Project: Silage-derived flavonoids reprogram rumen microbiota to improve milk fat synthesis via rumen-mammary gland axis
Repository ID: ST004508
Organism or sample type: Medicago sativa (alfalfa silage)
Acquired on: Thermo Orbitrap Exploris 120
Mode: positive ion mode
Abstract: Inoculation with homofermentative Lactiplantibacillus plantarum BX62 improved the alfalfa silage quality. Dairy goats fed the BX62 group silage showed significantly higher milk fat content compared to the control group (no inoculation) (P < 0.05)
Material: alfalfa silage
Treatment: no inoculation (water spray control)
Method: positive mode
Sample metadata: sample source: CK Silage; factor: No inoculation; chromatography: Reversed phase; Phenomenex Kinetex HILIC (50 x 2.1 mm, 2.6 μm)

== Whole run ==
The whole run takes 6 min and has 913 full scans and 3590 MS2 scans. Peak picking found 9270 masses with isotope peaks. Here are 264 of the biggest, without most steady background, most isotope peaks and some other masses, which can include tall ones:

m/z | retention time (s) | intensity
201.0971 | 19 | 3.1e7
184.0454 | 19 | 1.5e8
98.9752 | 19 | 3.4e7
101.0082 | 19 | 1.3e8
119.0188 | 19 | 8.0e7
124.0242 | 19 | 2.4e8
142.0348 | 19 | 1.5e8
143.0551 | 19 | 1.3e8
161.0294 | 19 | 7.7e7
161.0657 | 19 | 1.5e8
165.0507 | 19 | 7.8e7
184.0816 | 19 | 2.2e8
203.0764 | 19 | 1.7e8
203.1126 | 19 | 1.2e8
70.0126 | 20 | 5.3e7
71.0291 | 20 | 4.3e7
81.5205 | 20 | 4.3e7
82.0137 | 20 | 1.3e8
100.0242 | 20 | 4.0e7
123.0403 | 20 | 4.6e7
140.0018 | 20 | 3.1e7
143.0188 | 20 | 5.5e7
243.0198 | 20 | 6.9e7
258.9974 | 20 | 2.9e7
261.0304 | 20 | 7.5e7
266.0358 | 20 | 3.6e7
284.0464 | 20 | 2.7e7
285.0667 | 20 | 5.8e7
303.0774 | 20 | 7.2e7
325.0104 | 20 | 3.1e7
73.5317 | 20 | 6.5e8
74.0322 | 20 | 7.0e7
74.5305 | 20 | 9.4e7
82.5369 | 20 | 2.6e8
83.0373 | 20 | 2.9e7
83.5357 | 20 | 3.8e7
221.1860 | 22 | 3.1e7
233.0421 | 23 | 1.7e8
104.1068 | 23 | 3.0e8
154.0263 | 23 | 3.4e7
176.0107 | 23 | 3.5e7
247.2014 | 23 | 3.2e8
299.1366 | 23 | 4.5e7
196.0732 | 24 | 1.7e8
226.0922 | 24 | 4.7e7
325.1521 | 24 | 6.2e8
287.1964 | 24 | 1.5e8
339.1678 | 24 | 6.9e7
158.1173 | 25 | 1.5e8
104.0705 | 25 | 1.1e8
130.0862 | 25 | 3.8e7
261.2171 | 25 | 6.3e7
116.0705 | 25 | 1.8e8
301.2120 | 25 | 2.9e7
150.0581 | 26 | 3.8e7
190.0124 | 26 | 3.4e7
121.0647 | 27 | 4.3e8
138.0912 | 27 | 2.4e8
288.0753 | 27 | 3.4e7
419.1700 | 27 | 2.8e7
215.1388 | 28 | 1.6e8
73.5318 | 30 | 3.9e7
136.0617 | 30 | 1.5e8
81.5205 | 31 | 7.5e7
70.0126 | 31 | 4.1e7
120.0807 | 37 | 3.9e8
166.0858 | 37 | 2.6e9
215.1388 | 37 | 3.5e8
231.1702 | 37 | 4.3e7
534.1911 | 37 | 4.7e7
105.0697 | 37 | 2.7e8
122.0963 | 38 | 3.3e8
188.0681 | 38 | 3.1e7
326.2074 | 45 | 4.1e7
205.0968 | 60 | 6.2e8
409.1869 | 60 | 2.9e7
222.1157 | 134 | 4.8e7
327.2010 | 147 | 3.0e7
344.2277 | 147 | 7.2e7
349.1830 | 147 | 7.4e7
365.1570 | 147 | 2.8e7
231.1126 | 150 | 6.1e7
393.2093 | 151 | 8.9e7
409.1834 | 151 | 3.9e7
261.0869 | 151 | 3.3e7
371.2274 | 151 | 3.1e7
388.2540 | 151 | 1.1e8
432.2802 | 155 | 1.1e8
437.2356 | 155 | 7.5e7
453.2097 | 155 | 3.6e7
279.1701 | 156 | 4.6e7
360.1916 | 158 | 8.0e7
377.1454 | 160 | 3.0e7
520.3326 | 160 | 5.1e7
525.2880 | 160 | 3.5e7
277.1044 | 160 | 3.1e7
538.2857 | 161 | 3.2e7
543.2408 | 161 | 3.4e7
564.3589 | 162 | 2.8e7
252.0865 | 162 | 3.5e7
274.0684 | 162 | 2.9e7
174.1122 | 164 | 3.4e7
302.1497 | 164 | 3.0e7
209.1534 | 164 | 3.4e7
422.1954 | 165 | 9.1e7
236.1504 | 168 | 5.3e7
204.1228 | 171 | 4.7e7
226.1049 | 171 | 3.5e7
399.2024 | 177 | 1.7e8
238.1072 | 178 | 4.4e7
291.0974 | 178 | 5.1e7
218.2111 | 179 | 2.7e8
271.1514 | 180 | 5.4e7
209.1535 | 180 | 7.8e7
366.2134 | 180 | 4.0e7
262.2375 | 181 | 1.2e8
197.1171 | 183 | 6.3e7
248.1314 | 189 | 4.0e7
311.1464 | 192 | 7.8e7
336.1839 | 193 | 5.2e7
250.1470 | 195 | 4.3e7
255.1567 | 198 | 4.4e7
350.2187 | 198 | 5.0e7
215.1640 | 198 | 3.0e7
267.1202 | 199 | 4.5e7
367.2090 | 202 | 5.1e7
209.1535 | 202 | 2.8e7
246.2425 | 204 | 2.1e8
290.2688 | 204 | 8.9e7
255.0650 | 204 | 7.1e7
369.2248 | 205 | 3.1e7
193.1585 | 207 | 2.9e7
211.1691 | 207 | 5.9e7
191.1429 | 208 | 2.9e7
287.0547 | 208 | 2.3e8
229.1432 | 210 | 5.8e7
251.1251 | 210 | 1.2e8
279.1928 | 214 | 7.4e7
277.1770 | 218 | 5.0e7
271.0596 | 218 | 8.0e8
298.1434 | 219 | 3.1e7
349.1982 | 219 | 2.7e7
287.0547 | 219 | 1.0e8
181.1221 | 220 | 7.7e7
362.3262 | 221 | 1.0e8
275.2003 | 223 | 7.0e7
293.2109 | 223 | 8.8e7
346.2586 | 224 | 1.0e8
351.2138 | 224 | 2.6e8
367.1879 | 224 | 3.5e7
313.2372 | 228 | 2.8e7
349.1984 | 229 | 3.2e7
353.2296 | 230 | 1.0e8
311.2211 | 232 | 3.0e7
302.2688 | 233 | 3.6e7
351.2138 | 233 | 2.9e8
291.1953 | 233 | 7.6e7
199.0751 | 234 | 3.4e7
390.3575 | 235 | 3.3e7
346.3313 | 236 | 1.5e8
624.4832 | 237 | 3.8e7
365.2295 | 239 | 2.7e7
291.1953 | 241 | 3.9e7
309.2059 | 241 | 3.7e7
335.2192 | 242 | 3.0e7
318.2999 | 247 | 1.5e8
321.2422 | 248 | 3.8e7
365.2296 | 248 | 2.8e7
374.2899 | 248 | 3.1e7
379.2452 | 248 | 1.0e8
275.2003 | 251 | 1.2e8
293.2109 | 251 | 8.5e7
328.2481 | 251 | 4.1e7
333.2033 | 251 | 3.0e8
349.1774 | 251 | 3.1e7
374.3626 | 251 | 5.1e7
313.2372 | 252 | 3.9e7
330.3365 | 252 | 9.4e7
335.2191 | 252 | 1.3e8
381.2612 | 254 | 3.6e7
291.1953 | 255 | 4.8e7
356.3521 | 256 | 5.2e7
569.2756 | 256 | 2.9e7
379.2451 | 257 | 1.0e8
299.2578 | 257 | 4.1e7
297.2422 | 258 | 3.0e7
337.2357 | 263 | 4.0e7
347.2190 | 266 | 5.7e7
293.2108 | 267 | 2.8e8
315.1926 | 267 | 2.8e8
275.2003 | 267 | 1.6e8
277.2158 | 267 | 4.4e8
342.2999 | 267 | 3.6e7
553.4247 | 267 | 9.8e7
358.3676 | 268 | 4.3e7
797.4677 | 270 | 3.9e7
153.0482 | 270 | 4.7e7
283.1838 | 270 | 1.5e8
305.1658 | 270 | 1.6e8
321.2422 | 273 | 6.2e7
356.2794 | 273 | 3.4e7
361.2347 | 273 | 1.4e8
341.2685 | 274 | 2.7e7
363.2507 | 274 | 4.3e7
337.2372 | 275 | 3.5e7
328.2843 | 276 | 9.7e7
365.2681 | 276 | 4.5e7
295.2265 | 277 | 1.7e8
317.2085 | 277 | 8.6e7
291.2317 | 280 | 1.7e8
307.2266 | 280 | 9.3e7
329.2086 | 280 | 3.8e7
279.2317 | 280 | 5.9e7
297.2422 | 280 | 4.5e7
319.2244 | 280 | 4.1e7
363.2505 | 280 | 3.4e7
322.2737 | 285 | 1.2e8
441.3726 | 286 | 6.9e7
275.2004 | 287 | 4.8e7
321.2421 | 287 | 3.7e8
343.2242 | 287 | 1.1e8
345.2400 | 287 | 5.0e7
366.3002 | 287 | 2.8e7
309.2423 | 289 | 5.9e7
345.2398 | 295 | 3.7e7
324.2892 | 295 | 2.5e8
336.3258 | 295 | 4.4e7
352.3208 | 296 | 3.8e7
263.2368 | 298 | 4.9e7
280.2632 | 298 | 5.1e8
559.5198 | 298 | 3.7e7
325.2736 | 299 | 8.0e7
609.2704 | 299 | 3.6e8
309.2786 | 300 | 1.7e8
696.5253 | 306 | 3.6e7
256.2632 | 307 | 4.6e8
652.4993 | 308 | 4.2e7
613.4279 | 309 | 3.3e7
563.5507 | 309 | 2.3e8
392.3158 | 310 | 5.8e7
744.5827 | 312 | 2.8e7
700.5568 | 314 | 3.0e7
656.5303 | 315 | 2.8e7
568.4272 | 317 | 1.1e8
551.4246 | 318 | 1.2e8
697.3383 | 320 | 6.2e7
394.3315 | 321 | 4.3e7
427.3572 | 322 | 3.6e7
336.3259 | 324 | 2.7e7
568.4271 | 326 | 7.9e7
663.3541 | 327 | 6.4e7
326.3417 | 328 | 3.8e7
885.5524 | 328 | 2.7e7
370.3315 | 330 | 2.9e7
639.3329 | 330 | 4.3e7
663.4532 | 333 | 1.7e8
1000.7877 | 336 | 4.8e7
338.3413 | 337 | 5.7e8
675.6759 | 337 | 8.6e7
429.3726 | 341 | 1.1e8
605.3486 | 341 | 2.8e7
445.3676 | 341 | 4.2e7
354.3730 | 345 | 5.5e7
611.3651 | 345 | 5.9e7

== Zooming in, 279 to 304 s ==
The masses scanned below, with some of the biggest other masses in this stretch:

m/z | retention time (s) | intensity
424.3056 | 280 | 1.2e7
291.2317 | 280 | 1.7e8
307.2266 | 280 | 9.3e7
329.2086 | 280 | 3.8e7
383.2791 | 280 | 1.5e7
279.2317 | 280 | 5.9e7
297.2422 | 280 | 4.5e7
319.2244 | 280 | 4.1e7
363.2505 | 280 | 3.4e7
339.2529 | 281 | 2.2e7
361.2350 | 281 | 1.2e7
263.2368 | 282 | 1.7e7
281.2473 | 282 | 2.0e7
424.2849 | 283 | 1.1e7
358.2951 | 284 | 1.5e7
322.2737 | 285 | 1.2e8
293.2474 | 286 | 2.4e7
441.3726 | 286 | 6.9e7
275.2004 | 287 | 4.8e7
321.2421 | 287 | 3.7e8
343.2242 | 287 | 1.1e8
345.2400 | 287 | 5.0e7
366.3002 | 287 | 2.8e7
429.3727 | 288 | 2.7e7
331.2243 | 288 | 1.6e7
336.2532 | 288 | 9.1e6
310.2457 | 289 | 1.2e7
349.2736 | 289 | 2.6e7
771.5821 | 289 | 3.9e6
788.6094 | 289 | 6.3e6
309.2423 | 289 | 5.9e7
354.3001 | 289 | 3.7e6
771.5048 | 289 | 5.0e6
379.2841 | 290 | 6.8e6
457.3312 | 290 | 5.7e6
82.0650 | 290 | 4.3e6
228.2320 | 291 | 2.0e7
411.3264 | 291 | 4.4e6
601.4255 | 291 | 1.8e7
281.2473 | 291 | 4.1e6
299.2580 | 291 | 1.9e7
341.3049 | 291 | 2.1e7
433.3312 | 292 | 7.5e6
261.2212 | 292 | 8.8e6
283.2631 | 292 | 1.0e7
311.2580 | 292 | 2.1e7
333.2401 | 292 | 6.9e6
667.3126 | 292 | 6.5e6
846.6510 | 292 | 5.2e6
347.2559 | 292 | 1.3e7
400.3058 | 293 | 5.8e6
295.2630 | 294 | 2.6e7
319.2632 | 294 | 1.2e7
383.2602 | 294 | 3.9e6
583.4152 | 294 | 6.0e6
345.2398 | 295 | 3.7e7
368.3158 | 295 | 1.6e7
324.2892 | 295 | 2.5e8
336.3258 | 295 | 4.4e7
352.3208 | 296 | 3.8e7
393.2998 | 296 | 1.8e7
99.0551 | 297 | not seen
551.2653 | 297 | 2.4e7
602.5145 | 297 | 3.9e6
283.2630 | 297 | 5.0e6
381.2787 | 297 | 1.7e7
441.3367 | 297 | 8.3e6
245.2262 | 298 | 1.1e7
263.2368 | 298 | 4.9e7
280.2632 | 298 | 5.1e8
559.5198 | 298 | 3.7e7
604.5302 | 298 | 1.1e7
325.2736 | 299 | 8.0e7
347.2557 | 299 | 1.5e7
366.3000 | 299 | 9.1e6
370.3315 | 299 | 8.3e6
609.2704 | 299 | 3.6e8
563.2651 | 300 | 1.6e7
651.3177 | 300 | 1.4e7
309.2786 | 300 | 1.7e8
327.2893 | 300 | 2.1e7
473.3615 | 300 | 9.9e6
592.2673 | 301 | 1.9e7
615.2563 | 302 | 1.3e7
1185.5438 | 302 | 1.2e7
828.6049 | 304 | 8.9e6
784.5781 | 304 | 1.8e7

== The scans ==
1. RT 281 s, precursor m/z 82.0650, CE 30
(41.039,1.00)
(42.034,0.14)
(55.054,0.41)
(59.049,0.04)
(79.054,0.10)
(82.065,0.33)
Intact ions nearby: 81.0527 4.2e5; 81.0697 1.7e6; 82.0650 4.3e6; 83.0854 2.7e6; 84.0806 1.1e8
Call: Composition C5H8N+; not identified further. (p = 0.99).
Annotated peaks:
- 41.039 = C3H5+
- 42.034 = C2H4N+
- 55.054 = C4H7+
- 82.065 = precursor

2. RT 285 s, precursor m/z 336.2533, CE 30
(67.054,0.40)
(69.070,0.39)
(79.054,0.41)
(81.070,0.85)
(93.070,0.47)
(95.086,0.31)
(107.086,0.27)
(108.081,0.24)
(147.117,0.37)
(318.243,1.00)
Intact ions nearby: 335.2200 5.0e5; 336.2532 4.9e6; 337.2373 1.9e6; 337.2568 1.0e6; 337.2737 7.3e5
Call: C20H34NO3+; most likely C20H33NO3 as [M+H]+. No structure assigned. (p = 0.83).
Annotated peaks:
- 67.054 = C5H7+
- 69.070 = C5H9+
- 79.054 = C6H7+
- 81.070 = C6H9+
- 93.070 = C7H9+
- 95.086 = C7H11+
- 107.086 = C8H11+
- 108.081 = C7H10N+
- 147.117 = C11H15+
- 318.243 = C20H32NO2+

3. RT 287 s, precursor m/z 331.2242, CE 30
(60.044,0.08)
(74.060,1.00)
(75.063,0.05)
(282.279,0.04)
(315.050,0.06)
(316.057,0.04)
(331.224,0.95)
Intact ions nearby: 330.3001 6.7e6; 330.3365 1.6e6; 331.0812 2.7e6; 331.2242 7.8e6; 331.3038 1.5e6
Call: Composition C19H32NaO3+; not identified further. Another ion of the same compound would help confirm this.

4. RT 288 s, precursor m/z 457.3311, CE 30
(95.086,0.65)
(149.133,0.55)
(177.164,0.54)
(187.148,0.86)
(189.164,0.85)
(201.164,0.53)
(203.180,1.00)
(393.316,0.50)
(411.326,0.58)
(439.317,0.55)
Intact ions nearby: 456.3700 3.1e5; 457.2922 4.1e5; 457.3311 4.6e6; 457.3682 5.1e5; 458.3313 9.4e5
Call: Neutral losses: CH2O2 to 411.326, CH2O2 + H2O to 393.316. Small ions: 149.133 C11H17+, 95.086 C7H11+. No formula scored well. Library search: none.

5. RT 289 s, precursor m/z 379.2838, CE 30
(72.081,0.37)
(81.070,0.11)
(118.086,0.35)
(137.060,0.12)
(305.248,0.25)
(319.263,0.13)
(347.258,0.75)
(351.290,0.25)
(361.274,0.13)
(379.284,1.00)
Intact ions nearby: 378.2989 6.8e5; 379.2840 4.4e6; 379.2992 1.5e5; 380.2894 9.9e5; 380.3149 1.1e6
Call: Composition C23H39O4+; not identified further. A better scan would help confirm this. (p = 0.97).
Annotated peaks:
- 81.070 = C6H9+
- 137.060 = C8H9O2+
- 305.248 = C20H33O2+
- 319.263 = C21H35O2+
- 347.258 = C22H35O3+
- 351.290 = C22H39O3+
- 361.274 = C23H37O3+
- 379.284 = precursor

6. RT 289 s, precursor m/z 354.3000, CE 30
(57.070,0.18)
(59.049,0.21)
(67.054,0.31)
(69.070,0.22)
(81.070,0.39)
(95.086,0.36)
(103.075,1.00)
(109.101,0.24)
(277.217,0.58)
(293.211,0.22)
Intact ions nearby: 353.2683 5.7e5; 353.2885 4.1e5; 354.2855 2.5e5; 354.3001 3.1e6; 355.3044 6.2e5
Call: C21H40NO3+; most likely C21H36O3 as [M+NH4]+. No structure assigned. (p = 0.85).
Annotated peaks:
- 57.070 = C4H9+
- 59.049 = C3H7O+
- 67.054 = C5H7+
- 69.070 = C5H9+
- 81.070 = C6H9+
- 95.086 = C7H11+
- 103.075 = C5H11O2+
- 109.101 = C8H13+
- 277.217 = C18H29O2+

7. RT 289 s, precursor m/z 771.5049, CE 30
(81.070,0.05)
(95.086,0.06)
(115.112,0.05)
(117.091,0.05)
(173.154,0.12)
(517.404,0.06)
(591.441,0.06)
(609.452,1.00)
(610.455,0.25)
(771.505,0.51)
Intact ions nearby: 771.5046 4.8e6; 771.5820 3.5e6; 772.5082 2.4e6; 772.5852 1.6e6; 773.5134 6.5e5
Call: Neutral losses: C6H10O5 to 609.452. Small ions: 117.091 C6H13O2+, 115.112 C7H15O+, 95.086 C7H11+. No formula scored well. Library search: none.

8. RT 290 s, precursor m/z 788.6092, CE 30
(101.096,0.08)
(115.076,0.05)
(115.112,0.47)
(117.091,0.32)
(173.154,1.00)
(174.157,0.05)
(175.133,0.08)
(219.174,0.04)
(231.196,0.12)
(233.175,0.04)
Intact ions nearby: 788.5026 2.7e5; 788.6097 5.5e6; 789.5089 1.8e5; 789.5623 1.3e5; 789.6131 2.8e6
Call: C40H86NO13+; most likely C40H82O13 as [M+NH4]+. No structure assigned. (p = 0.86). Class: Organooxygen compounds.
Structure candidates for C40H82O13 [M+NH4]+, most likely first:
- CCCCOCC(C)OCC(C)OCC(C)OCC(C)OCC(C)OCC(C)OCC(C)OCC(C)OCC(C)OCC(C)OCC(C)OCC(C)O 49%
- CCCCOC(C)COC(C)COC(C)COC(C)COC(C)COC(C)COC(C)COC(C)COC(C)COC(C)COC(C)COC(C)CO 15%
- something else 36%
Annotated peaks:
- 101.096 = C6H13O+
- 115.076 = C6H11O2+
- 115.112 = C7H15O+
- 117.091 = C6H13O2+
- 173.154 = C10H21O2+
- 175.133 = C9H19O3+
- 231.196 = C13H27O3+
- 233.175 = C12H25O4+

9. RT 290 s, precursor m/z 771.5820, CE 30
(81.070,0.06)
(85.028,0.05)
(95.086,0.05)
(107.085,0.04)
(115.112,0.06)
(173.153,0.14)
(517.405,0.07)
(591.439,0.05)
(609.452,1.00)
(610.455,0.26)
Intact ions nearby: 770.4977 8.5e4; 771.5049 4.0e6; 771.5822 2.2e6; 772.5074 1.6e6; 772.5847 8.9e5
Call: Tentative composition C40H83O13+. Another ion of the same compound would help confirm this. The spectrum may be mixed.

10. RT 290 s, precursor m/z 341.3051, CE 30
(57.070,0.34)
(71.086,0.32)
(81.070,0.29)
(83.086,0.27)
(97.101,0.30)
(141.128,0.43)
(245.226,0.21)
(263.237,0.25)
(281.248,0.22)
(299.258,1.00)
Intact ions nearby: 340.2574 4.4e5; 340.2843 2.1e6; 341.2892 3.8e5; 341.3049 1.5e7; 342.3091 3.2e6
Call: Composition C21H41O3+; not identified further. (p = 0.99).
Annotated peaks:
- 57.070 = C4H9+
- 71.086 = C5H11+
- 81.070 = C6H9+
- 83.086 = C6H11+
- 97.101 = C7H13+
- 141.128 = C9H17O+
- 245.226 = C18H29+
- 263.237 = C18H31O+
- 281.248 = C18H33O2+
- 299.258 = C18H35O3+

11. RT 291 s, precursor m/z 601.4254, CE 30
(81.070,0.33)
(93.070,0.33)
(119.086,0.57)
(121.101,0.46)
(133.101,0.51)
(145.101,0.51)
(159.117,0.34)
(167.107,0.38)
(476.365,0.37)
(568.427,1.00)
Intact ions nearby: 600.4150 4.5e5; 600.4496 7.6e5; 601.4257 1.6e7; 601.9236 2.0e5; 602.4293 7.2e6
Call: Composition C40H57O4+; not identified further. (p = 1.00). Class: Prenol lipids.
Annotated peaks:
- 81.070 = C6H9+
- 93.070 = C7H9+
- 119.086 = C9H11+
- 121.101 = C9H13+
- 133.101 = C10H13+
- 145.101 = C11H13+
- 159.117 = C12H15+
- 167.107 = C10H15O2+
- 476.365 = C33H48O2+•

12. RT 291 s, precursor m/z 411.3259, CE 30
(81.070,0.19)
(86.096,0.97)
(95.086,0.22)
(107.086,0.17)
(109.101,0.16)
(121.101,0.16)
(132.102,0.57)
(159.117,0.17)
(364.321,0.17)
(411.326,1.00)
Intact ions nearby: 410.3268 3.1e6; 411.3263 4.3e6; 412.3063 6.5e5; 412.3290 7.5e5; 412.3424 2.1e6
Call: Small ions: 159.117 C12H15+, 132.102 C6H14NO2+, 121.101 C9H13+, 109.101 C8H13+, 107.086 C8H11+, 95.086 C7H11+, 86.096 C5H12N+, 81.070 C6H9+. Commonly read as 86.096 (leucine or isoleucine immonium), though other structures fit. No formula scored well. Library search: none.

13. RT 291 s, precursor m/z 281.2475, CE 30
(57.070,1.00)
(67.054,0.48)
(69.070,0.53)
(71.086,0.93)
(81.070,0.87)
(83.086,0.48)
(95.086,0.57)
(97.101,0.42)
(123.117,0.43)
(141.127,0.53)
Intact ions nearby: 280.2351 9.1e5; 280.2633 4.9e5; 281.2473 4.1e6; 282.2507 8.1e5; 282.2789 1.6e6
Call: Elutes with scan 10, which has this ion among its fragments, so it may be a piece formed before the scan. From this scan alone: Composition C18H33O2+; not identified further. (p = 1.00). Class: Fatty Acyls.
Annotated peaks:
- 57.070 = C4H9+
- 67.054 = C5H7+
- 69.070 = C5H9+
- 71.086 = C5H11+
- 81.070 = C6H9+
- 83.086 = C6H11+
- 95.086 = C7H11+
- 97.101 = C7H13+
- 123.117 = C9H15+
- 141.127 = C9H17O+

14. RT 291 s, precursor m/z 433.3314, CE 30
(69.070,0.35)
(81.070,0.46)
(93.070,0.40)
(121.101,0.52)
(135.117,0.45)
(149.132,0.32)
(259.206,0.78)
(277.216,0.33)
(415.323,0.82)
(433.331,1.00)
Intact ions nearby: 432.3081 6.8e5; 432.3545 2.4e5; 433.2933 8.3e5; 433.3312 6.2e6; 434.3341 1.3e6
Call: Composition C27H45O4+; not identified further. (p = 0.95).
Annotated peaks:
- 69.070 = C5H9+
- 81.070 = C6H9+
- 93.070 = C7H9+
- 121.101 = C9H13+
- 135.117 = C10H15+
- 149.132 = C11H17+
- 259.206 = C18H27O+
- 277.216 = C18H29O2+
- 433.331 = precursor

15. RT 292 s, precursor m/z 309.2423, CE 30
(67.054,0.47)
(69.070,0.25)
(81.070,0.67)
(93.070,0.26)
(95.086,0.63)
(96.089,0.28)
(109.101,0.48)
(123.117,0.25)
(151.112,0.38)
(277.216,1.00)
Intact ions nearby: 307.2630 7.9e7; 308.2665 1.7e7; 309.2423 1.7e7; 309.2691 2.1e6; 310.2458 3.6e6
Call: Composition C19H33O3+; not identified further. (p = 1.00). Class: Fatty Acyls.
Annotated peaks:
- 67.054 = C5H7+
- 69.070 = C5H9+
- 81.070 = C6H9+
- 93.070 = C7H9+
- 95.086 = C7H11+
- 109.101 = C8H13+
- 123.117 = C9H15+
- 151.112 = C10H15O+
- 277.216 = C18H29O2+

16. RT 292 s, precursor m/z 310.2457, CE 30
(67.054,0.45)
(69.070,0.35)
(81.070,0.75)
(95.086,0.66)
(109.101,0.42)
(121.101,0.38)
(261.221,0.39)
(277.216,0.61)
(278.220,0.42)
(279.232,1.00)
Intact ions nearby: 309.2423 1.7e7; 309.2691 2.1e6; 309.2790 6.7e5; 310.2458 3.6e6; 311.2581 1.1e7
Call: Tentatively the lipid FA 18:3;O methyl ester (C19H32O3, [M+H]+). The selected precursor is its M+1 isotope peak. (p = 0.59)

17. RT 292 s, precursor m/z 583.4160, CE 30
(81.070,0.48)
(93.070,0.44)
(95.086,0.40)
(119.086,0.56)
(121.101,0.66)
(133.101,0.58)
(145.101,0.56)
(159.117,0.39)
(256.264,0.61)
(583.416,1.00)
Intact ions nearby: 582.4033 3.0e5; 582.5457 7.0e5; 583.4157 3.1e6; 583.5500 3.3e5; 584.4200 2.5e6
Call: Tentative composition C40H55O3+. Another ion of the same compound would help confirm this. (p = 0.79).
Annotated peaks:
- 81.070 = C6H9+
- 93.070 = C7H9+
- 95.086 = C7H11+
- 119.086 = C9H11+
- 121.101 = C9H13+
- 133.101 = C10H13+
- 145.101 = C11H13+
- 159.117 = C12H15+
- 583.416 = precursor

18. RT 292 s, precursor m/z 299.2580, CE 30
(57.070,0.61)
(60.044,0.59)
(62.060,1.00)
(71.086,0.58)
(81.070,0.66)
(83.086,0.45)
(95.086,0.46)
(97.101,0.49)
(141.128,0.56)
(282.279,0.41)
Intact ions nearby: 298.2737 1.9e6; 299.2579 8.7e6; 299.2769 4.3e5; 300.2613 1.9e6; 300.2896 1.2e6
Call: Appears at about the same time as scan 10, which has this ion among its fragments, so it may be a piece formed before the scan. Without that clue: Composition C18H35O3+; not identified further. (p = 1.00). Class: Fatty Acyls.
Structure candidates for C18H34O3 [M+H]+, most likely first:
- 10-Oxooctadecanoic acid, CCCCCCCCC(=O)CCCCCCCCC(=O)O 12%
- FA 18:1+1O, CCCCCCCCC1OC1CCCCCCCC(=O)O 7%
- something else 81%
Annotated peaks:
- 57.070 = C4H9+
- 71.086 = C5H11+
- 81.070 = C6H9+
- 83.086 = C6H11+
- 95.086 = C7H11+
- 97.101 = C7H13+
- 141.128 = C9H17O+

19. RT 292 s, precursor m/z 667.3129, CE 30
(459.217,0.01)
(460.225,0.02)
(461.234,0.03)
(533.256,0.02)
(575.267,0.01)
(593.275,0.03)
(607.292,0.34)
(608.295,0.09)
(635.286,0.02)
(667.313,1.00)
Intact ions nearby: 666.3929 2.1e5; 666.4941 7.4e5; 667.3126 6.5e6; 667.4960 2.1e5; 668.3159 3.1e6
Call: C38H43N4O7+; most likely C38H42N4O7 as [M+H]+. No structure assigned. (p = 0.72).
Annotated peaks:
- 593.275 = C35H37N4O5+
- 607.292 = C36H39N4O5+
- 635.286 = C37H39N4O6+
- 667.313 = precursor

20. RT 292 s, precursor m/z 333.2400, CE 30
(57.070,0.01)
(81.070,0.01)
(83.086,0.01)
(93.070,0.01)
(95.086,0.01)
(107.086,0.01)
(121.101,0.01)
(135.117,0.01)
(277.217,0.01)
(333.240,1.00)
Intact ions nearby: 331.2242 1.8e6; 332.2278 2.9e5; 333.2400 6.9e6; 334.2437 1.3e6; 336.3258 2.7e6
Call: Composition C19H34NaO3+; not identified further. Another ion of the same compound would help confirm this. (p = 0.97).
Annotated peaks:
- 57.070 = C4H9+
- 81.070 = C6H9+
- 83.086 = C6H11+
- 93.070 = C7H9+
- 95.086 = C7H11+
- 107.086 = C8H11+
- 121.101 = C9H13+
- 135.117 = C10H15+
- 277.217 = C18H29O2+
- 333.240 = precursor

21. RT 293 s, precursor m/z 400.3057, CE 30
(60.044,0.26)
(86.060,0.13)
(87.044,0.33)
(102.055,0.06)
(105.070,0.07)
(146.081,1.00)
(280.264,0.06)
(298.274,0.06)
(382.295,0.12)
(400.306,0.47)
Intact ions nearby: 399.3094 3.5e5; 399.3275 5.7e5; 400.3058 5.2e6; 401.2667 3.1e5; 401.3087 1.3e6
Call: Tentative composition C22H42NO5+. (p = 0.69).
Annotated peaks:
- 60.044 = C2H6NO+
- 86.060 = C4H8NO+
- 87.044 = C4H7O2+
- 102.055 = C4H8NO2+
- 105.070 = C8H9+
- 146.081 = C6H12NO3+
- 280.264 = C18H34NO+
- 298.274 = C18H36NO2+
- 382.295 = C22H40NO4+
- 400.306 = precursor

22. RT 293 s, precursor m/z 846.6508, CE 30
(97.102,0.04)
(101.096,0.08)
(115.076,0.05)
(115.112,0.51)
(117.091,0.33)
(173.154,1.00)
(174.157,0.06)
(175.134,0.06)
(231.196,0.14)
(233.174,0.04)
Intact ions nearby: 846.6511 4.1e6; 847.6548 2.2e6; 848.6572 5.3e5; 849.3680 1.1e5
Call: C43H92NO14+; most likely C43H88O14 as [M+NH4]+. No structure assigned. (p = 0.83).
Structure candidates for C43H88O14 [M+NH4]+, most likely first:
- CCCCOCC(C)OCC(C)OCC(C)OCC(C)OCC(C)OCC(C)OCC(C)OCC(C)OCC(C)OCC(C)OCC(C)OCC(C)OCC(C)O (in silico) 17%
- CCCCOC(C)COC(C)COC(C)COC(C)COC(C)COC(C)COC(C)COC(C)COC(C)COC(C)COC(C)COC(C)COC(C)CO 9%
- something else 74%
Annotated peaks:
- 101.096 = C6H13O+
- 115.076 = C6H11O2+
- 115.112 = C7H15O+
- 117.091 = C6H13O2+
- 173.154 = C10H21O2+
- 175.134 = C9H19O3+
- 231.196 = C13H27O3+
- 233.174 = C12H25O4+

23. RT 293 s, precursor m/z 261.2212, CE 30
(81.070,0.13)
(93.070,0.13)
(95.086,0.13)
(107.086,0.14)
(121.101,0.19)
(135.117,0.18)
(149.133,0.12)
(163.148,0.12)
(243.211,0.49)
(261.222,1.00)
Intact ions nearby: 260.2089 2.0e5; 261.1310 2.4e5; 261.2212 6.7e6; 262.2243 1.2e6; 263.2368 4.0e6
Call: Composition C18H29O+; not identified further. (p = 1.00). Class: Fatty Acyls.
Annotated peaks:
- 81.070 = C6H9+
- 93.070 = C7H9+
- 95.086 = C7H11+
- 107.086 = C8H11+
- 121.101 = C9H13+
- 135.117 = C10H15+
- 149.133 = C11H17+
- 163.148 = C12H19+
- 243.211 = C18H27+
- 261.222 = precursor

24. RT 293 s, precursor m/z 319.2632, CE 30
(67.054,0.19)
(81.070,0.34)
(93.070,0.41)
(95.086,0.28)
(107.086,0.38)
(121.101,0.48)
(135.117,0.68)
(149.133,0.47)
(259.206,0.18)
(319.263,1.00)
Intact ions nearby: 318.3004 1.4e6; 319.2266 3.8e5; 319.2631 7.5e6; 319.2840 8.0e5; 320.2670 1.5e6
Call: Composition C21H35O2+; not identified further. (p = 1.00).
Annotated peaks:
- 67.054 = C5H7+
- 81.070 = C6H9+
- 93.070 = C7H9+
- 95.086 = C7H11+
- 107.086 = C8H11+
- 121.101 = C9H13+
- 135.117 = C10H15+
- 149.133 = C11H17+
- 259.206 = C18H27O+
- 319.263 = precursor

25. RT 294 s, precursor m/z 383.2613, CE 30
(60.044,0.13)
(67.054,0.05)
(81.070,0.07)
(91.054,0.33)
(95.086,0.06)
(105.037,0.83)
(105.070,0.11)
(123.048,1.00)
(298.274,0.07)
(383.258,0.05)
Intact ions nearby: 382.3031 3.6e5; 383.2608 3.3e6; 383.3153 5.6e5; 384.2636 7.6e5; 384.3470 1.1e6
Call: The ion is best explained as C22H39O3S+.
Annotated peaks:
- 67.054 = C5H7+
- 81.070 = C6H9+
- 91.054 = C7H7+
- 95.086 = C7H11+
- 105.037 = C4H9OS+
- 105.070 = C8H9+
- 123.048 = C4H11O2S+
- 383.258 = precursor

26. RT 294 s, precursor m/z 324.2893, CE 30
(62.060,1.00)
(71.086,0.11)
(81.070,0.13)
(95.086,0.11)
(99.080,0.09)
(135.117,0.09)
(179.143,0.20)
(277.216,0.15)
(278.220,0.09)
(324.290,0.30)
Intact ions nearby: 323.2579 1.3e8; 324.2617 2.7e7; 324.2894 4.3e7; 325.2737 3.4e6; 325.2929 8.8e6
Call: Fragments are those of a N-acylethanolamine. Mass fits NAE 18:2, C20H37NO2, as [M+H]+. The chain is known only by its carbons and double bonds.
Annotated peaks:
- 62.060 = C2H8NO+
- 71.086 = C5H11+
- 81.070 = C6H9+
- 95.086 = C7H11+
- 99.080 = C6H11O+
- 135.117 = C10H15+
- 179.143 = C12H19O+
- 324.290 = precursor

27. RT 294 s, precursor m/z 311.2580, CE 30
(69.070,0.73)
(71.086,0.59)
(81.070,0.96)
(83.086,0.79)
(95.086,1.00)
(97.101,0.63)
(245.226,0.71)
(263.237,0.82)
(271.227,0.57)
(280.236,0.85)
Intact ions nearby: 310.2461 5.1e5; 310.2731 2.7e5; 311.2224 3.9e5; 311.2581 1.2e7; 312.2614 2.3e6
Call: Composition C19H35O3+; not identified further. (p = 1.00).
Annotated peaks:
- 69.070 = C5H9+
- 71.086 = C5H11+
- 81.070 = C6H9+
- 83.086 = C6H11+
- 95.086 = C7H11+
- 97.101 = C7H13+
- 245.226 = C18H29+
- 263.237 = C18H31O+
- 271.227 = C16H31O3+

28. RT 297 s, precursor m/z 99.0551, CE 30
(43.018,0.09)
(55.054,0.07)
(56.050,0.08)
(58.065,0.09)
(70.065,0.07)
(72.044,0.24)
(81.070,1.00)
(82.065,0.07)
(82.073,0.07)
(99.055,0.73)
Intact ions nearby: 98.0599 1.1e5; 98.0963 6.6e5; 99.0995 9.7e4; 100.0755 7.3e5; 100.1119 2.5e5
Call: Tentative composition C4H7N2O+. The call may need more than this one scan.

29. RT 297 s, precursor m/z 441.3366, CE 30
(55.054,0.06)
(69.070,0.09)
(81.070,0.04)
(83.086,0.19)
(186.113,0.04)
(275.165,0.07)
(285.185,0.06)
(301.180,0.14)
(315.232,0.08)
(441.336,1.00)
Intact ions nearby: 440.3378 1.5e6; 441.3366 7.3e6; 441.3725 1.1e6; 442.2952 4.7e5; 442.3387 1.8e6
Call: Candidate ion formulas, none certain: C29H45O3+, score 0.70. If C29H45O3+: assigned ions: 315.232 C21H31O2+, 301.180 C19H25O3+, 285.185 C19H25O2+, 275.165 C17H23O3+, 83.086 C6H11+, 81.070 C6H9+, 69.070 C5H9+, 55.054 C4H7+. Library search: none. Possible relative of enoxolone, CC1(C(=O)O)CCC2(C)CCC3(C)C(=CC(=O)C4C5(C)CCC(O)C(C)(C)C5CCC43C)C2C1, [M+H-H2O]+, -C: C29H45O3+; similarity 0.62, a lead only.

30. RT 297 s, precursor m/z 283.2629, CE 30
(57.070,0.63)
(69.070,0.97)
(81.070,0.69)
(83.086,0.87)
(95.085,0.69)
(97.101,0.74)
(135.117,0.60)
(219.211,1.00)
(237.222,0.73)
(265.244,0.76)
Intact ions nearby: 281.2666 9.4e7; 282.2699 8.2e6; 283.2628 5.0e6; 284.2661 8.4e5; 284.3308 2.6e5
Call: Composition C18H35O2+; not identified further. (p = 1.00). Class: Fatty Acyls.
Annotated peaks:
- 57.070 = C4H9+
- 69.070 = C5H9+
- 81.070 = C6H9+
- 83.086 = C6H11+
- 95.085 = C7H11+
- 97.101 = C7H13+
- 135.117 = C10H15+
- 219.211 = C16H27+
- 237.222 = C16H29O+

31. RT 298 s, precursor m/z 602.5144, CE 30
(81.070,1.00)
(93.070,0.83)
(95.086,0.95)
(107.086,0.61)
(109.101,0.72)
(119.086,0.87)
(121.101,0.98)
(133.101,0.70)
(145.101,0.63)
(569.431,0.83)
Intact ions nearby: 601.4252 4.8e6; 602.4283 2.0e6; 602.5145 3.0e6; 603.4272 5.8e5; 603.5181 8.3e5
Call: Candidate ion formulas, none certain: C38H68NO4+, score 0.85. Top candidate: [M+NH4]+ of C38H64O4. If C38H68NO4+: fragments: 145.101 C11H13+, 133.101 C10H13+, 121.101 C9H13+, 119.086 C9H11+, 109.101 C8H13+, 107.086 C8H11+, 95.086 C7H11+, 93.070 C7H9+, 81.070 C6H9+. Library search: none.

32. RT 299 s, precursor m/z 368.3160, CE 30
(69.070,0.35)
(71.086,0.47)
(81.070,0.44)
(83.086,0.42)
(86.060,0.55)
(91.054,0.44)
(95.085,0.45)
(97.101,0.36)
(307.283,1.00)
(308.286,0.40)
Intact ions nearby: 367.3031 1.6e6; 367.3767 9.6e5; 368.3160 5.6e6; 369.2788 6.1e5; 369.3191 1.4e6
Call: Composition C22H42NO3+; not identified further. A better scan would help confirm this. (p = 0.97).
Annotated peaks:
- 69.070 = C5H9+
- 71.086 = C5H11+
- 81.070 = C6H9+
- 83.086 = C6H11+
- 91.054 = C7H7+
- 95.085 = C7H11+
- 97.101 = C7H13+

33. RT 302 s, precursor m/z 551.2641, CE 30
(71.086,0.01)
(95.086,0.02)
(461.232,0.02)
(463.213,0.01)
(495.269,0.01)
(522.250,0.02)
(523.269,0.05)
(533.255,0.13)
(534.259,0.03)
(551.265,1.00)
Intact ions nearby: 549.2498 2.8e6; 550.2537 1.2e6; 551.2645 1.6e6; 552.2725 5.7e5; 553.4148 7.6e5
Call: C33H35N4O4+; most likely C33H34N4O4 as [M+H]+. No structure assigned. A better scan would help confirm this. (p = 0.75).
Annotated peaks:
- 71.086 = C5H11+
- 95.086 = C7H11+
- 461.232 = C30H29N4O+
- 463.213 = C29H27N4O2+
- 523.269 = C32H35N4O3+
- 533.255 = C33H33N4O3+
- 551.265 = precursor

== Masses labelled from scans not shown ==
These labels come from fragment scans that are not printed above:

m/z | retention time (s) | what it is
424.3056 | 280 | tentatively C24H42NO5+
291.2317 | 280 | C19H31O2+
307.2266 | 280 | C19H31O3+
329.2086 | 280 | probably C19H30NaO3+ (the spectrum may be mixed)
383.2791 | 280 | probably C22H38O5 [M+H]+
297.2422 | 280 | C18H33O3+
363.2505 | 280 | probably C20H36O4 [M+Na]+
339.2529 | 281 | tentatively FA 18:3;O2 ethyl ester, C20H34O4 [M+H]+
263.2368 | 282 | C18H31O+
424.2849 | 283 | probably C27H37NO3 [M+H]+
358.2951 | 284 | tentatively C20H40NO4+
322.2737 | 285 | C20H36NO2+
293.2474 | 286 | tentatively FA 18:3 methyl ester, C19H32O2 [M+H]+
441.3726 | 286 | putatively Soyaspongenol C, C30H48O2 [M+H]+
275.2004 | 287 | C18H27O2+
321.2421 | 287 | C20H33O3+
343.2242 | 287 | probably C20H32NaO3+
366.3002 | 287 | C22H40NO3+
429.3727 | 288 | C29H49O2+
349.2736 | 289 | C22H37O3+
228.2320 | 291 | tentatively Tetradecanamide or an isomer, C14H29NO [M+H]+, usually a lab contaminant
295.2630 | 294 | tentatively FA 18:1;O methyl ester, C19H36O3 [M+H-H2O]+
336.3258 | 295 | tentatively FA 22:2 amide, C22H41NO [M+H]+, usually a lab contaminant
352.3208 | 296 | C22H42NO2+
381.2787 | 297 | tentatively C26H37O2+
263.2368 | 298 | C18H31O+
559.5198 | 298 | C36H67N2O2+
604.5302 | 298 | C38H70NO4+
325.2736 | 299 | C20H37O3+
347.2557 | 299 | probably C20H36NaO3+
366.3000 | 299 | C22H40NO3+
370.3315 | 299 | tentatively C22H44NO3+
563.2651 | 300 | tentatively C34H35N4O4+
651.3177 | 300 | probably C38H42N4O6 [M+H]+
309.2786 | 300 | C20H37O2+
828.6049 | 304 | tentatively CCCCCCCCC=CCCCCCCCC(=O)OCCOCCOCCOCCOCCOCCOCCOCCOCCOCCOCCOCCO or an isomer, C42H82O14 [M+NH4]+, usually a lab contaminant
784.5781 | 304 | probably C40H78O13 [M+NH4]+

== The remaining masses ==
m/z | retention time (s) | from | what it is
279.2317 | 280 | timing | probably [M+H-H2O]+ of the molecule that gives 297.2422 (C18H32O3)
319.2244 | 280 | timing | probably [M+Na]+ of the molecule that gives 297.2422 (C18H32O3)
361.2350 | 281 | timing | probably [M+Na]+ of the molecule that gives 339.2529 (tentatively FA 18:3;O2 ethyl ester)
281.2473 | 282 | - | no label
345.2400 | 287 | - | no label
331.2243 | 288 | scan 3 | probably C19H32NaO3+
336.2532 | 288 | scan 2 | probably C20H33NO3 [M+H]+
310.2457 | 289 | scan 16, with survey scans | probably an isotope peak of 309.2423
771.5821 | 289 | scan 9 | tentatively C40H83O13+ (the spectrum may be mixed)
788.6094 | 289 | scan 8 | probably C40H82O13 [M+NH4]+
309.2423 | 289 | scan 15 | C19H33O3+
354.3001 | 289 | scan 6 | probably C21H36O3 [M+NH4]+
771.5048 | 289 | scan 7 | no label
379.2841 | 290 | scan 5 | probably C23H39O4+
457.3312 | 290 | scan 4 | no label
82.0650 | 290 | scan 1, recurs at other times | C5H8N+ (perhaps background, or a peak's tail)
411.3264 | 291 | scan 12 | no label
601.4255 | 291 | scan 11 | C40H57O4+
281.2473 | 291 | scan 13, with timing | C18H33O2+, probably an in-source fragment of the molecule that gives 341.3049 (C21H41O3+)
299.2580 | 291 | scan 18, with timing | C18H35O3+, probably an in-source fragment of the molecule that gives 341.3049 (C21H41O3+)
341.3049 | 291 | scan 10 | C21H41O3+
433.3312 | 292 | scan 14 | C27H45O4+
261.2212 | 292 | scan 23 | C18H29O+
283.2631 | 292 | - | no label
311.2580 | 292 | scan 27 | C19H35O3+
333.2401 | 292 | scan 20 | probably C19H34NaO3+
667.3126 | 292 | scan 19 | probably C38H42N4O7 [M+H]+
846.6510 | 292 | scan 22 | probably C43H88O14 [M+NH4]+
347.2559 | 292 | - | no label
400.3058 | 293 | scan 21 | tentatively C22H42NO5+
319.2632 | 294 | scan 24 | C21H35O2+
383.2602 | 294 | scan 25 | C22H39O3S+
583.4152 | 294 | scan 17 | tentatively C40H55O3+
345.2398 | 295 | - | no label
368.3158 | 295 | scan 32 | probably C22H42NO3+
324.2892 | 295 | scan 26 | NAE 18:2, C20H37NO2 [M+H]+
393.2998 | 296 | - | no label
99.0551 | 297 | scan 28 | tentatively C4H7N2O+ (not in the survey scan, so doubtful)
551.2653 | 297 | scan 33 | probably C33H34N4O4 [M+H]+
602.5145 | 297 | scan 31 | no label
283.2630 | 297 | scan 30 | C18H35O2+
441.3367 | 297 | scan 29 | no label
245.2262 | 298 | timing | probably [M+H-H2O]+ of the molecule that gives 263.2368 (C18H30O)
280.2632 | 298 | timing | probably [M+NH4]+ of the molecule that gives 263.2368 (C18H30O)
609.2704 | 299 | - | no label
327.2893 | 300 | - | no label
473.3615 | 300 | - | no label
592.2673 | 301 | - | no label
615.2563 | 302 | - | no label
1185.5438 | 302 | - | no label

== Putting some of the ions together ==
- At 280 s, 3 masses probably come from one molecule, C18H32O3: 297.2422 [M+H]+, 319.2244 [M+Na]+ and 279.2317 [M+H-H2O]+.
- At 281 s, 2 masses probably come from one molecule, tentatively FA 18:3;O2 ethyl ester (C20H34O4): 339.2529 [M+H]+ and 361.2350 [M+Na]+.
- At 298 s, 3 masses probably come from one molecule, C18H30O: 263.2368 [M+H]+, 280.2632 [M+NH4]+ and 245.2262 [M+H-H2O]+.